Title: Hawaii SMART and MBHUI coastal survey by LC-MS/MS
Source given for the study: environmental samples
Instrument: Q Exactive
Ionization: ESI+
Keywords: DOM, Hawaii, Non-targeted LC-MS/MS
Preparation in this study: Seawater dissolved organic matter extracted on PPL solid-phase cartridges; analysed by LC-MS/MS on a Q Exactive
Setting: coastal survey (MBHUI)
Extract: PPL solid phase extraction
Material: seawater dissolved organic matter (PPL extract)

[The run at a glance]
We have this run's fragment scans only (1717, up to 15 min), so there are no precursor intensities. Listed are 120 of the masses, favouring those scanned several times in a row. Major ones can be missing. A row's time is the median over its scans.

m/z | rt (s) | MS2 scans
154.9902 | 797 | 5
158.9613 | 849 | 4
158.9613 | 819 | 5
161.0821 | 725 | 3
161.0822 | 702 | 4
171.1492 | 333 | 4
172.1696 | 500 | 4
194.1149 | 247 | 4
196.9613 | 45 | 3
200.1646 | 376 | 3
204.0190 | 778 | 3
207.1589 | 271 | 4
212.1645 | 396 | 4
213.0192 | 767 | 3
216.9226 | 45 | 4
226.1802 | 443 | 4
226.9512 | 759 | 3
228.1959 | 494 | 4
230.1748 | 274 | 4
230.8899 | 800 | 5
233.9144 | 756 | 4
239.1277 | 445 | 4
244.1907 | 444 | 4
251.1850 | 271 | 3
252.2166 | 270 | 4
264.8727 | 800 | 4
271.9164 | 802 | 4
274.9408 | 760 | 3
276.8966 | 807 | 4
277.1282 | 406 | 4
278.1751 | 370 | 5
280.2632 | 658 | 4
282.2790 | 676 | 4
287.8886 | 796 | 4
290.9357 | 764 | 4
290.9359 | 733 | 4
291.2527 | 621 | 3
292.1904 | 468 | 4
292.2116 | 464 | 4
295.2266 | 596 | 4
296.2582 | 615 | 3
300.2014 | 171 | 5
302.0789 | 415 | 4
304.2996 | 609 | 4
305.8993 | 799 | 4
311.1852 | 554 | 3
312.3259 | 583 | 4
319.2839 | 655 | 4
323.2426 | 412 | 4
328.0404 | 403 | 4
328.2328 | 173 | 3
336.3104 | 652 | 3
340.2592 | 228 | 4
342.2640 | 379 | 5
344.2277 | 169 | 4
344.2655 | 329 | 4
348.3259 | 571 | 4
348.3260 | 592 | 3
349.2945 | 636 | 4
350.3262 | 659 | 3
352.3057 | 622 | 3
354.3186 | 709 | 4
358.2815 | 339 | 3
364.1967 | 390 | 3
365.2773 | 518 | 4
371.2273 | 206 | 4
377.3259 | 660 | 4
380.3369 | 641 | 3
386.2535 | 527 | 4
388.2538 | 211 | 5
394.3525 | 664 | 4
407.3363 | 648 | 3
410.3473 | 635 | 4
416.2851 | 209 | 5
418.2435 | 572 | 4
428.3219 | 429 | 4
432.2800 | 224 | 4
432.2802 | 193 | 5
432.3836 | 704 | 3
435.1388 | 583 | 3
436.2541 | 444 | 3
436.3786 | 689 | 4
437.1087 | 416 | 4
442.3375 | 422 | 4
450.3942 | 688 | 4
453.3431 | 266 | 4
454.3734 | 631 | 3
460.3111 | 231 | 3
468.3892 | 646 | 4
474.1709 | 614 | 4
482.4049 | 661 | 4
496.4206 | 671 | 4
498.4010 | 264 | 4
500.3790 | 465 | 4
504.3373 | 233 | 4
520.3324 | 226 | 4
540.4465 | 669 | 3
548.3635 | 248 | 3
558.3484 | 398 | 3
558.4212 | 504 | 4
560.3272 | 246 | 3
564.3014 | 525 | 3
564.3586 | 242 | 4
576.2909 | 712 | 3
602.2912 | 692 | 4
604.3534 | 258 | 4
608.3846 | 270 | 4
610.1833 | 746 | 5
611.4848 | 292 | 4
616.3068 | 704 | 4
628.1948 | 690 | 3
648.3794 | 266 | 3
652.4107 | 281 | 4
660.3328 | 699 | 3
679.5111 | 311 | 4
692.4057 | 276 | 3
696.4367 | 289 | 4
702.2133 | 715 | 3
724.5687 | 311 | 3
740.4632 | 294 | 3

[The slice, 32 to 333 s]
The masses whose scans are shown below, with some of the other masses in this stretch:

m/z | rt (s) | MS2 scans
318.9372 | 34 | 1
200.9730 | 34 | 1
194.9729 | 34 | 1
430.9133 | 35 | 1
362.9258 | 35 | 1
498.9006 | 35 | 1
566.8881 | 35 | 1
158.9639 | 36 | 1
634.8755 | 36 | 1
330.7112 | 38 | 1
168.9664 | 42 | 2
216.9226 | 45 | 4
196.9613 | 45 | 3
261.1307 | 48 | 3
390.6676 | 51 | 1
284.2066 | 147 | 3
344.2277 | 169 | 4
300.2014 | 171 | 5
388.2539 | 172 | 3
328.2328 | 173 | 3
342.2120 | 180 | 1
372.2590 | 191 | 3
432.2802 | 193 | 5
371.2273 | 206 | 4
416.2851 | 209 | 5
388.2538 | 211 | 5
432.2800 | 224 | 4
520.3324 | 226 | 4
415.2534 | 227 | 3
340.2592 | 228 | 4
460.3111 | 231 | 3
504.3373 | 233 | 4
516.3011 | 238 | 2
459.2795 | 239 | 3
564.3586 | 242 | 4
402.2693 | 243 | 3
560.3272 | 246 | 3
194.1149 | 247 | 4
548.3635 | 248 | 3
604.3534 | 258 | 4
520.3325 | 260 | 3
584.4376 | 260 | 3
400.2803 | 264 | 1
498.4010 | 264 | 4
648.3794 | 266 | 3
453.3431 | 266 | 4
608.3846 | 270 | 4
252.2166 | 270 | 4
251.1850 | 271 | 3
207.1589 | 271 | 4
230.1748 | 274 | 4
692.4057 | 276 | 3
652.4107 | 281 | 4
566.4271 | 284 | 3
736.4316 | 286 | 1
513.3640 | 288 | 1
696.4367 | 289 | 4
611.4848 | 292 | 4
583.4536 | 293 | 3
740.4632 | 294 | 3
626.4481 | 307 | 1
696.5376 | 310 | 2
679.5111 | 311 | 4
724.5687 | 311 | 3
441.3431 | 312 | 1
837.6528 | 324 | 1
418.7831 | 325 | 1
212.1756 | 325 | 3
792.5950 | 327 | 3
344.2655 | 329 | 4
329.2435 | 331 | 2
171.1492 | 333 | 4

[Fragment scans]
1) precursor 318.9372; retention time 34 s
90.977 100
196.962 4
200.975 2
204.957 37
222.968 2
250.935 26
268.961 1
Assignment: Reads as inorganic or metal-containing ion. (p = 0.80)

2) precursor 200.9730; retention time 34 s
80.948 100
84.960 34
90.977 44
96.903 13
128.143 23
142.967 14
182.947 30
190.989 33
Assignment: Reads as calcium adduct ion (CaC8H3NO3+). A better scan would help confirm this. (p = 0.91)

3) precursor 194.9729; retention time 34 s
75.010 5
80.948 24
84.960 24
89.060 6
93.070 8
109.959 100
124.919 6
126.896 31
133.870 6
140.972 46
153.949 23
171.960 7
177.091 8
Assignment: Reads as inorganic or metal-containing ion. (p = 0.65)

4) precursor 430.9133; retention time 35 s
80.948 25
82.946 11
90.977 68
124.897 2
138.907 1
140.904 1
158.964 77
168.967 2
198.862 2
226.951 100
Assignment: Reads as salt cluster ion. (p = 0.80)

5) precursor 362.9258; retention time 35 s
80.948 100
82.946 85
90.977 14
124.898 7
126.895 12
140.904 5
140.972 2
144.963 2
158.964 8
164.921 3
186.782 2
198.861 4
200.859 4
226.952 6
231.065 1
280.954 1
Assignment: Reads as salt cluster ion. (p = 0.80)

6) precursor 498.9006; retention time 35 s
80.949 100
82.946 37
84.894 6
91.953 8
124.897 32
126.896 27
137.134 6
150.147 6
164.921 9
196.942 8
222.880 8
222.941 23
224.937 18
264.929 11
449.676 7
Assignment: Reads as salt cluster ion. (p = 0.80)

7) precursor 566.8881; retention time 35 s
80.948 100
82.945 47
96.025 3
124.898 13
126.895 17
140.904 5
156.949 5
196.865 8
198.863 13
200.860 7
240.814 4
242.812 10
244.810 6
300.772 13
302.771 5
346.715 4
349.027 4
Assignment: Reads as salt cluster ion. (p = 0.80)

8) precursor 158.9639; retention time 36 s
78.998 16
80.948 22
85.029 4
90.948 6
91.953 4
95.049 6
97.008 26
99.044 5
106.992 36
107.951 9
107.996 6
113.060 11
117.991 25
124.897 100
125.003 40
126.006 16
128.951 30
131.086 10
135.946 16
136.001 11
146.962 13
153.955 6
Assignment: Reads as salt cluster ion. A better scan would help confirm this. (p = 0.76)

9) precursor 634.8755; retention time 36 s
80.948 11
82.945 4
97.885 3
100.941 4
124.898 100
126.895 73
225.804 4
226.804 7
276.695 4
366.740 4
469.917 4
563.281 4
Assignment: Reads as salt cluster ion. (p = 0.80)

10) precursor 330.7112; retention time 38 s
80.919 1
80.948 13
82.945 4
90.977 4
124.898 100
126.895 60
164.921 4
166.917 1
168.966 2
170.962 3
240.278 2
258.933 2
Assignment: Reads as inorganic or metal-containing ion. (p = 0.80)

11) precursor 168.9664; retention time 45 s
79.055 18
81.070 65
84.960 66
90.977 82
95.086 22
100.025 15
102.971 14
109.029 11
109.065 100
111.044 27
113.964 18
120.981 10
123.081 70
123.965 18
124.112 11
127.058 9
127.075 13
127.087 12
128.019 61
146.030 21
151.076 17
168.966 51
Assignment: Not annotated.

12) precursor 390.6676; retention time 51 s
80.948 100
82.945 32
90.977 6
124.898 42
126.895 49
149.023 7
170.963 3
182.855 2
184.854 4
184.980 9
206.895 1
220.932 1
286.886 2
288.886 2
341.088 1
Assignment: Reads as inorganic or metal-containing ion. (p = 0.80)

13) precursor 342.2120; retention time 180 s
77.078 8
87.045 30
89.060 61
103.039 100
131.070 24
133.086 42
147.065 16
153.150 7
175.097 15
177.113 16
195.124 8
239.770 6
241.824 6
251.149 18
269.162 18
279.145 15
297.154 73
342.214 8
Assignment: [M+NH4]+ of C14H28O8; a weak lead is CCOC(=O)COCCOCCOCCOCCOCCO or something close to it. (p = 0.51).
Peaks:
  87.045 C4H7O2+
  89.060 C4H9O2+
  103.039 C4H7O3+
  131.070 C6H11O3+
  133.086 C6H13O3+
  147.065 C6H11O4+
  175.097 C8H15O4+
  177.113 C8H17O4+ (loss of C6H15NO4)
  195.124 C8H19O5+ (loss of C6H13NO3)
  251.149 C11H23O6+ (loss of C3H9NO2)
  269.162 C14H23NO4+•
  279.145 C12H23O7+
  342.214 precursor
Possible structures for C14H28O8 [M+NH4]+ (probability):
  0.42 CCOC(=O)COCCOCCOCCOCCOCCO
  0.58 other

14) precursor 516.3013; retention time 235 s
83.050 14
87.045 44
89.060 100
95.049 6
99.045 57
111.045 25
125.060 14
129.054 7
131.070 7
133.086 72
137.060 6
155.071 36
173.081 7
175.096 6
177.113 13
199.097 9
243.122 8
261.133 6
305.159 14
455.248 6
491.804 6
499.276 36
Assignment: Ion formula probably C22H46NO12+. (p = 0.69).
Peaks:
  83.050 C5H7O+
  87.045 C4H7O2+
  89.060 C4H9O2+
  95.049 C6H7O+
  99.045 C5H7O2+
  111.045 C6H7O2+
  125.060 C7H9O2+
  129.054 C6H9O3+
  131.070 C6H11O3+
  133.086 C6H13O3+
  137.060 C8H9O2+
  155.071 C8H11O3+
  173.081 C8H13O4+
  177.113 C8H17O4+
  199.097 C10H15O4+
  243.122 C12H19O5+
  261.133 C12H21O6+
  499.276 C22H43O12+ (loss of NH3)
Possible structures for C22H42O12 [M+NH4]+ (probability):
  0.28 OCCOCCOCCOCCOC1COC2C(OCCOCCOCCOCCO)COC12
  0.06 O=C(CCCCC(=O)OCCOCCOCCOCCO)OCCOCCOCCOCCO
  0.03 OCCOCCOCCOCCOCCOC1COC2C(OCCOCCOCCO)COC12 (in silico)
  0.63 other

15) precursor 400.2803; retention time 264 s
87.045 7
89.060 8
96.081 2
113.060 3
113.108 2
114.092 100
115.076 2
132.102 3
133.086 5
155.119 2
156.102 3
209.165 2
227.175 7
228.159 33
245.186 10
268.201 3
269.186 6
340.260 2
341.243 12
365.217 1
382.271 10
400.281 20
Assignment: Tentatively 6-[6-(6-acetamidohexanoylamino)hexanoylamino]hexanoic acid, CC(=O)NCCCCCC(=O)NCCCCCC(=O)NCCCCCC(=O)O (C20H37N3O5, [M+H]+). (p = 0.55).
Peaks:
  87.045 C4H7O2+
  114.092 C6H12NO+
  227.175 C12H23N2O2+ (loss of C8H15NO3)
  228.159 C12H22NO3+ (loss of C8H16N2O2)
  245.186 C12H25N2O3+ (loss of C8H13NO2)
  269.186 C14H25N2O3+ (loss of C6H13NO2)
  341.243 C18H33N2O4+ (loss of C2H5NO)
  382.271 C20H36N3O4+ (loss of H2O)
  400.281 precursor
Possible structures for C20H37N3O5 [M+H]+ (probability):
  0.55 6-[6-(6-acetamidohexanoylamino)hexanoylamino]hexanoic acid, CC(=O)NCCCCCC(=O)NCCCCCC(=O)NCCCCCC(=O)O
  0.45 other

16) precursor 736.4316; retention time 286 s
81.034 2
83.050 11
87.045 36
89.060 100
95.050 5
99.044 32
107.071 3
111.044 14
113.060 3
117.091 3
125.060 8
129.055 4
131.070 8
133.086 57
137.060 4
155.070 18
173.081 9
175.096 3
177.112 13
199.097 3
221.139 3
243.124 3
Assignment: Ion C32H66NO17+, likely [M+NH4]+ of C32H62O17; structure open. (p = 0.87).
Peaks:
  83.050 C5H7O+
  87.045 C4H7O2+
  89.060 C4H9O2+
  95.050 C6H7O+
  99.044 C5H7O2+
  111.044 C6H7O2+
  125.060 C7H9O2+
  129.055 C6H9O3+
  131.070 C6H11O3+
  133.086 C6H13O3+
  137.060 C8H9O2+
  155.070 C8H11O3+
  173.081 C8H13O4+
  177.112 C8H17O4+
Possible structures for C32H62O17 [M+NH4]+ (probability):
  0.12 OCCOCCOCCOCCOCCOCCOCCOC1COC2C(OCCOCCOCCOCCOCCOCCO)COC12 (in silico)
  0.88 other

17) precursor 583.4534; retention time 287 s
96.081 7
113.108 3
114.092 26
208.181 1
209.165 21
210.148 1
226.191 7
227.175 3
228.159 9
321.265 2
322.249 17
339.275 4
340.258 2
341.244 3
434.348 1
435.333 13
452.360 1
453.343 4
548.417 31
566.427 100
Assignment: Ion C30H59N6O5+, likely [M+NH4]+ of C30H55N5O5; structure open. (p = 0.73).
Peaks:
  96.081 C6H10N+
  114.092 C6H12NO+
  209.165 C12H21N2O+
  228.159 C12H22NO3+
  435.333 C24H43N4O3+ (loss of C6H16N2O2)
  453.343 C24H45N4O4+ (loss of C6H14N2O)
  548.417 C30H54N5O4+ (loss of H2O + NH3)
  566.427 C30H56N5O5+ (loss of NH3)
Possible structures for C30H55N5O5 [M+NH4]+ (probability):
  0.49 O=C1CCCCCNC(=O)CCCCCNC(=O)CCCCCNC(=O)CCCCCNC(=O)CCCCCN1
  0.51 other

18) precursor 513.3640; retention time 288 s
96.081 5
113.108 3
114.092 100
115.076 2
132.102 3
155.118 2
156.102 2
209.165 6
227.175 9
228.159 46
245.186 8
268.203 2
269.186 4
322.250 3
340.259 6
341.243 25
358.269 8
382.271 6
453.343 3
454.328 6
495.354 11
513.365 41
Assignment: Ion formula probably C26H49N4O6+. (p = 0.74).
Peaks:
  96.081 C6H10N+
  114.092 C6H12NO+
  209.165 C12H21N2O+
  227.175 C12H23N2O2+
  228.159 C12H22NO3+
  245.186 C12H25N2O3+
  340.259 C18H34N3O3+ (loss of C8H15NO3)
  341.243 C18H33N2O4+ (loss of C8H16N2O2)
  382.271 C20H36N3O4+ (loss of C6H13NO2)
  454.328 C24H44N3O5+ (loss of C2H5NO)
  495.354 C26H47N4O5+ (loss of H2O)
  513.365 precursor
Possible structures for C26H48N4O6 [M+H]+ (probability):
  0.07 CCCCNC(=O)CCC(=O)NCCCCCC(=O)NCCCCCC(=O)NCCCCCC(=O)O (in silico)
  0.05 CC(=O)NCCCCCC(=O)NCCCCCC(=O)NCCCCCC(=O)NCCCCCC(=O)O
  0.88 other

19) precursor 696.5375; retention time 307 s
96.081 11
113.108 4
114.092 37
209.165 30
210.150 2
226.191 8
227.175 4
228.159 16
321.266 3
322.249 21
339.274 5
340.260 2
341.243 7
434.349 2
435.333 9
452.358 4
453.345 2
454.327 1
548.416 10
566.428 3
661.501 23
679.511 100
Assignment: Tentatively O=C1CCCCCNC(=O)CCCCCNC(=O)CCCCCNC(=O)CCCCCNC(=O)CCCCCNC(=O)CCCCCN1 (C36H66N6O6, [M+NH4]+). (p = 0.58).
Peaks:
  96.081 C6H10N+
  114.092 C6H12NO+
  209.165 C12H21N2O+
  226.191 C12H24N3O+
  227.175 C12H23N2O2+
  228.159 C12H22NO3+
  548.416 C25H54N7O6+ (loss of C11H16)
  661.501 C36H65N6O5+ (loss of H2O + NH3)
  679.511 C36H67N6O6+ (loss of NH3)
Possible structures for C36H66N6O6 [M+NH4]+ (probability):
  0.58 O=C1CCCCCNC(=O)CCCCCNC(=O)CCCCCNC(=O)CCCCCNC(=O)CCCCCNC(=O)CCCCCN1
  0.42 other

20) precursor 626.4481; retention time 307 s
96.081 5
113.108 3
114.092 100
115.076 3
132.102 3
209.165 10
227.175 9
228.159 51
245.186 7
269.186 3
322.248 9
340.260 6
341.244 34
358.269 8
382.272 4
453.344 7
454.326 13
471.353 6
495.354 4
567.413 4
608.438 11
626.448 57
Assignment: Neutral losses: H2O to 608.438. By mass alone: 114.092 C6H12NO+, 96.081 C6H10N+.

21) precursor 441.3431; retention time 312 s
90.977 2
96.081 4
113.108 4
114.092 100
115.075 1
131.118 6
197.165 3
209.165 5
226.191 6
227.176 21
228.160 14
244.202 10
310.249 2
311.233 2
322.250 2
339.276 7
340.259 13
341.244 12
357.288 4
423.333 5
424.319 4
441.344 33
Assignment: Ion formula probably C23H45N4O4+. (p = 0.68).
Peaks:
  96.081 C6H10N+
  114.092 C6H12NO+
  131.118 C6H15N2O+
  209.165 C12H21N2O+
  226.191 C12H24N3O+
  227.176 C12H23N2O2+
  228.160 C12H22NO3+
  244.202 C12H26N3O2+ (loss of C11H19NO2)
  339.276 C18H35N4O2+ (loss of C5H10O2)
  341.244 C18H33N2O4+ (loss of C5H12N2)
  423.333 C23H43N4O3+ (loss of H2O)
  424.319 C23H42N3O4+ (loss of NH3)
  441.344 precursor

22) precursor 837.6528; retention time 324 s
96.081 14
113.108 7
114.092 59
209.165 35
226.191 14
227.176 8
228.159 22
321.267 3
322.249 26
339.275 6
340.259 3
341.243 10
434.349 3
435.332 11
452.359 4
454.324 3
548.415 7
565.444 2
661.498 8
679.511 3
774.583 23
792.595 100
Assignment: By mass alone: 114.092 C6H12NO+, 113.108 C6H13N2+, 96.081 C6H10N+.

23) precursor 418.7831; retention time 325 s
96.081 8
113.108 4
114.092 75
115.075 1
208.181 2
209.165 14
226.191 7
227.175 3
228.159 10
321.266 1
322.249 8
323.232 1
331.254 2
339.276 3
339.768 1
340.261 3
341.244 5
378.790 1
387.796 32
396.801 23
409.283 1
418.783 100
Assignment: By mass alone: 114.092 C6H12NO+, 113.108 C6H13N2+, 96.081 C6H10N+.

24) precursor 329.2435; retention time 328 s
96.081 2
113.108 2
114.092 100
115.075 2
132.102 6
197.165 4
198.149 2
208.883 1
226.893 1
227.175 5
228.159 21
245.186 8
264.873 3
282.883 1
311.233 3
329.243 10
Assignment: Ion C17H33N2O4+, likely [M+H]+ of C17H32N2O4; structure open. (p = 0.97). Class: Fatty Acyls.
Peaks:
  114.092 C6H12NO+
  132.102 C6H14NO2+ (loss of C11H19NO2)
  227.175 C12H23N2O2+ (loss of C5H10O2)
  228.159 C12H22NO3+ (loss of C5H11NO)
  245.186 C12H25N2O3+ (loss of C5H8O)
  329.243 precursor
Possible structures for C17H32N2O4 [M+H]+ (probability):
  0.10 CCCCC(=O)NCCCCCC(=O)NCCCCCC(=O)O (in silico)
  0.05 CC(C)CC(=O)NCCCCCC(=O)NCCCCCC(=O)O (in silico)
  0.85 other

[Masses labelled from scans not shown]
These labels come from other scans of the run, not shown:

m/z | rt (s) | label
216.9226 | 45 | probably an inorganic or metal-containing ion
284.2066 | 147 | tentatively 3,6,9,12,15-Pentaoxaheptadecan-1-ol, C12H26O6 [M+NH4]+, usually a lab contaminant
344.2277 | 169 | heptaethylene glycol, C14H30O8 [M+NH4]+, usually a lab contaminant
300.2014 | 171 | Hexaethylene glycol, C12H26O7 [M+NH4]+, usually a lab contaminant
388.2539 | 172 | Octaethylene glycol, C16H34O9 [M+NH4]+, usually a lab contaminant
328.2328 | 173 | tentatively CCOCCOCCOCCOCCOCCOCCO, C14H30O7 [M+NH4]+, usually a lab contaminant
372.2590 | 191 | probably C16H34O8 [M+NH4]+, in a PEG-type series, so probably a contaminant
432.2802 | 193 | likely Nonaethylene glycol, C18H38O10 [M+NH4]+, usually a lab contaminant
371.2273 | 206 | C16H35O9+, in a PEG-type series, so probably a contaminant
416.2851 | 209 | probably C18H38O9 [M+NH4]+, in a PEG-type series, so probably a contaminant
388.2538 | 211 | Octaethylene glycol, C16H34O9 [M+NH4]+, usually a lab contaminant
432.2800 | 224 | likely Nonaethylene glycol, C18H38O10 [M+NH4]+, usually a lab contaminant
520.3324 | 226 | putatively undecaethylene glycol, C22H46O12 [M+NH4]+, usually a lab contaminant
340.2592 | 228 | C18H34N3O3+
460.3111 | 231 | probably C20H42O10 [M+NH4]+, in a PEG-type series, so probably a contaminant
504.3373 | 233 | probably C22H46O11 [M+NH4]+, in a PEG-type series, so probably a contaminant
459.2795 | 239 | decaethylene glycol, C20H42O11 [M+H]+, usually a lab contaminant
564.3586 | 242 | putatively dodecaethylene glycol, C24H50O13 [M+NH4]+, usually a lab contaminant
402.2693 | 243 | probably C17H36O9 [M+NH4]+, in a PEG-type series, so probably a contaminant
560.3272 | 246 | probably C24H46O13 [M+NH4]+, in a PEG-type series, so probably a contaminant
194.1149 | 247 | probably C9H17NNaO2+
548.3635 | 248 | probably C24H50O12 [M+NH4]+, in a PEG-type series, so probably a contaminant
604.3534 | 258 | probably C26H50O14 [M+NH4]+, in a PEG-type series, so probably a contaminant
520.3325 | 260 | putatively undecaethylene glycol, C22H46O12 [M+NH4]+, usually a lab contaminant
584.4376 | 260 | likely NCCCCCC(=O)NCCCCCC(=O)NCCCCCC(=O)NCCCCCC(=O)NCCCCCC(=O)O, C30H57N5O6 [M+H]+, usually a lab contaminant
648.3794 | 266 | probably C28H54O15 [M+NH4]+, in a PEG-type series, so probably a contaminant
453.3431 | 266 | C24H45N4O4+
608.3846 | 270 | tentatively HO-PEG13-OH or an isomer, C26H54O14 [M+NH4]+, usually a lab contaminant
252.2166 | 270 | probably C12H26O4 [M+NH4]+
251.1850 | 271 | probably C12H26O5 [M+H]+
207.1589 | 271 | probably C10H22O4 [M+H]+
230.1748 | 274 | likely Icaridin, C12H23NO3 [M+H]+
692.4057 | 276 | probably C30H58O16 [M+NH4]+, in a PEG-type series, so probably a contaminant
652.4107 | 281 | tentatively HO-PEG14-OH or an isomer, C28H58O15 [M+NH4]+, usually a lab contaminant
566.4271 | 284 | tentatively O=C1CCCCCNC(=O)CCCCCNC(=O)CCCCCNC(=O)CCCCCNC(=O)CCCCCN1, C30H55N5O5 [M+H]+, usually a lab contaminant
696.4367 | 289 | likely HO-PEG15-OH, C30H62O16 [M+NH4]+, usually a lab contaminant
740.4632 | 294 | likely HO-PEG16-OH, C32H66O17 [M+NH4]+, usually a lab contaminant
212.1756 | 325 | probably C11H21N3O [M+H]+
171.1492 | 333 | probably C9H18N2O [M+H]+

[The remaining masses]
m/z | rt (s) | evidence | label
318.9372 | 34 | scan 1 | probably an inorganic or metal-containing ion
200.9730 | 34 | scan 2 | probably a calcium adduct ion
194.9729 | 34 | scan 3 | probably an inorganic or metal-containing ion
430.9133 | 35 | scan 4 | probably a salt cluster ion
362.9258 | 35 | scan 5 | probably a salt cluster ion
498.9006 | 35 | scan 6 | probably a salt cluster ion
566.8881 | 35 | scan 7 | probably a salt cluster ion
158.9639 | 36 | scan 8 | probably a salt cluster ion
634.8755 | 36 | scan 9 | probably a salt cluster ion
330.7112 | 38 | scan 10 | probably an inorganic or metal-containing ion
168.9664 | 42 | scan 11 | not assigned
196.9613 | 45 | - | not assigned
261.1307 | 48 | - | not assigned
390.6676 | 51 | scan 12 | probably an inorganic or metal-containing ion
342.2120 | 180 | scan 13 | tentatively CCOC(=O)COCCOCCOCCOCCOCCO or an isomer, C14H28O8 [M+NH4]+, usually a lab contaminant
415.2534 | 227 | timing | probably [M+H]+ of the molecule that gives 432.2800 (likely Nonaethylene glycol), usually a lab contaminant
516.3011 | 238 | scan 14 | tentatively C22H46NO12+, in a PEG-type series, so probably a contaminant
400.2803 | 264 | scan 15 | tentatively 6-[6-(6-acetamidohexanoylamino)hexanoylamino]hexanoic acid, C20H37N3O5 [M+H]+, usually a lab contaminant
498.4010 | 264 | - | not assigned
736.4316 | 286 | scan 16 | probably C32H62O17 [M+NH4]+, in a PEG-type series, so probably a contaminant
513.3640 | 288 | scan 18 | tentatively C26H49N4O6+
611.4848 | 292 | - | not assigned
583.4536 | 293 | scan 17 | probably C30H55N5O5 [M+NH4]+
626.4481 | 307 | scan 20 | not assigned
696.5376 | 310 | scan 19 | tentatively O=C1CCCCCNC(=O)CCCCCNC(=O)CCCCCNC(=O)CCCCCNC(=O)CCCCCNC(=O)CCCCCN1, C36H66N6O6 [M+NH4]+, usually a lab contaminant
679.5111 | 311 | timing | probably [M+H]+ of the molecule that gives 696.5376 (C36H66N6O6), usually a lab contaminant
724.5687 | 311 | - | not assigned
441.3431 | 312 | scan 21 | tentatively C23H45N4O4+
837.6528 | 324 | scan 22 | not assigned
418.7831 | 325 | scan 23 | not assigned
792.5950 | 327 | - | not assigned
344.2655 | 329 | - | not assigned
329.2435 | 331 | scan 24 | probably C17H32N2O4 [M+H]+

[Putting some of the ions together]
- At 224 s, 2 masses probably come from one molecule, likely Nonaethylene glycol (C18H38O10), usually a lab contaminant: 432.2800 [M+NH4]+ and 415.2534 [M+H]+.
- At 310 s, 2 masses probably come from one molecule, tentatively O=C1CCCCCNC(=O)CCCCCNC(=O)CCCCCNC(=O)CCCCCNC(=O)CCCCCNC(=O)CCCCCN1 (C36H66N6O6), usually a lab contaminant: 696.5376 [M+NH4]+ and 679.5111 [M+H]+.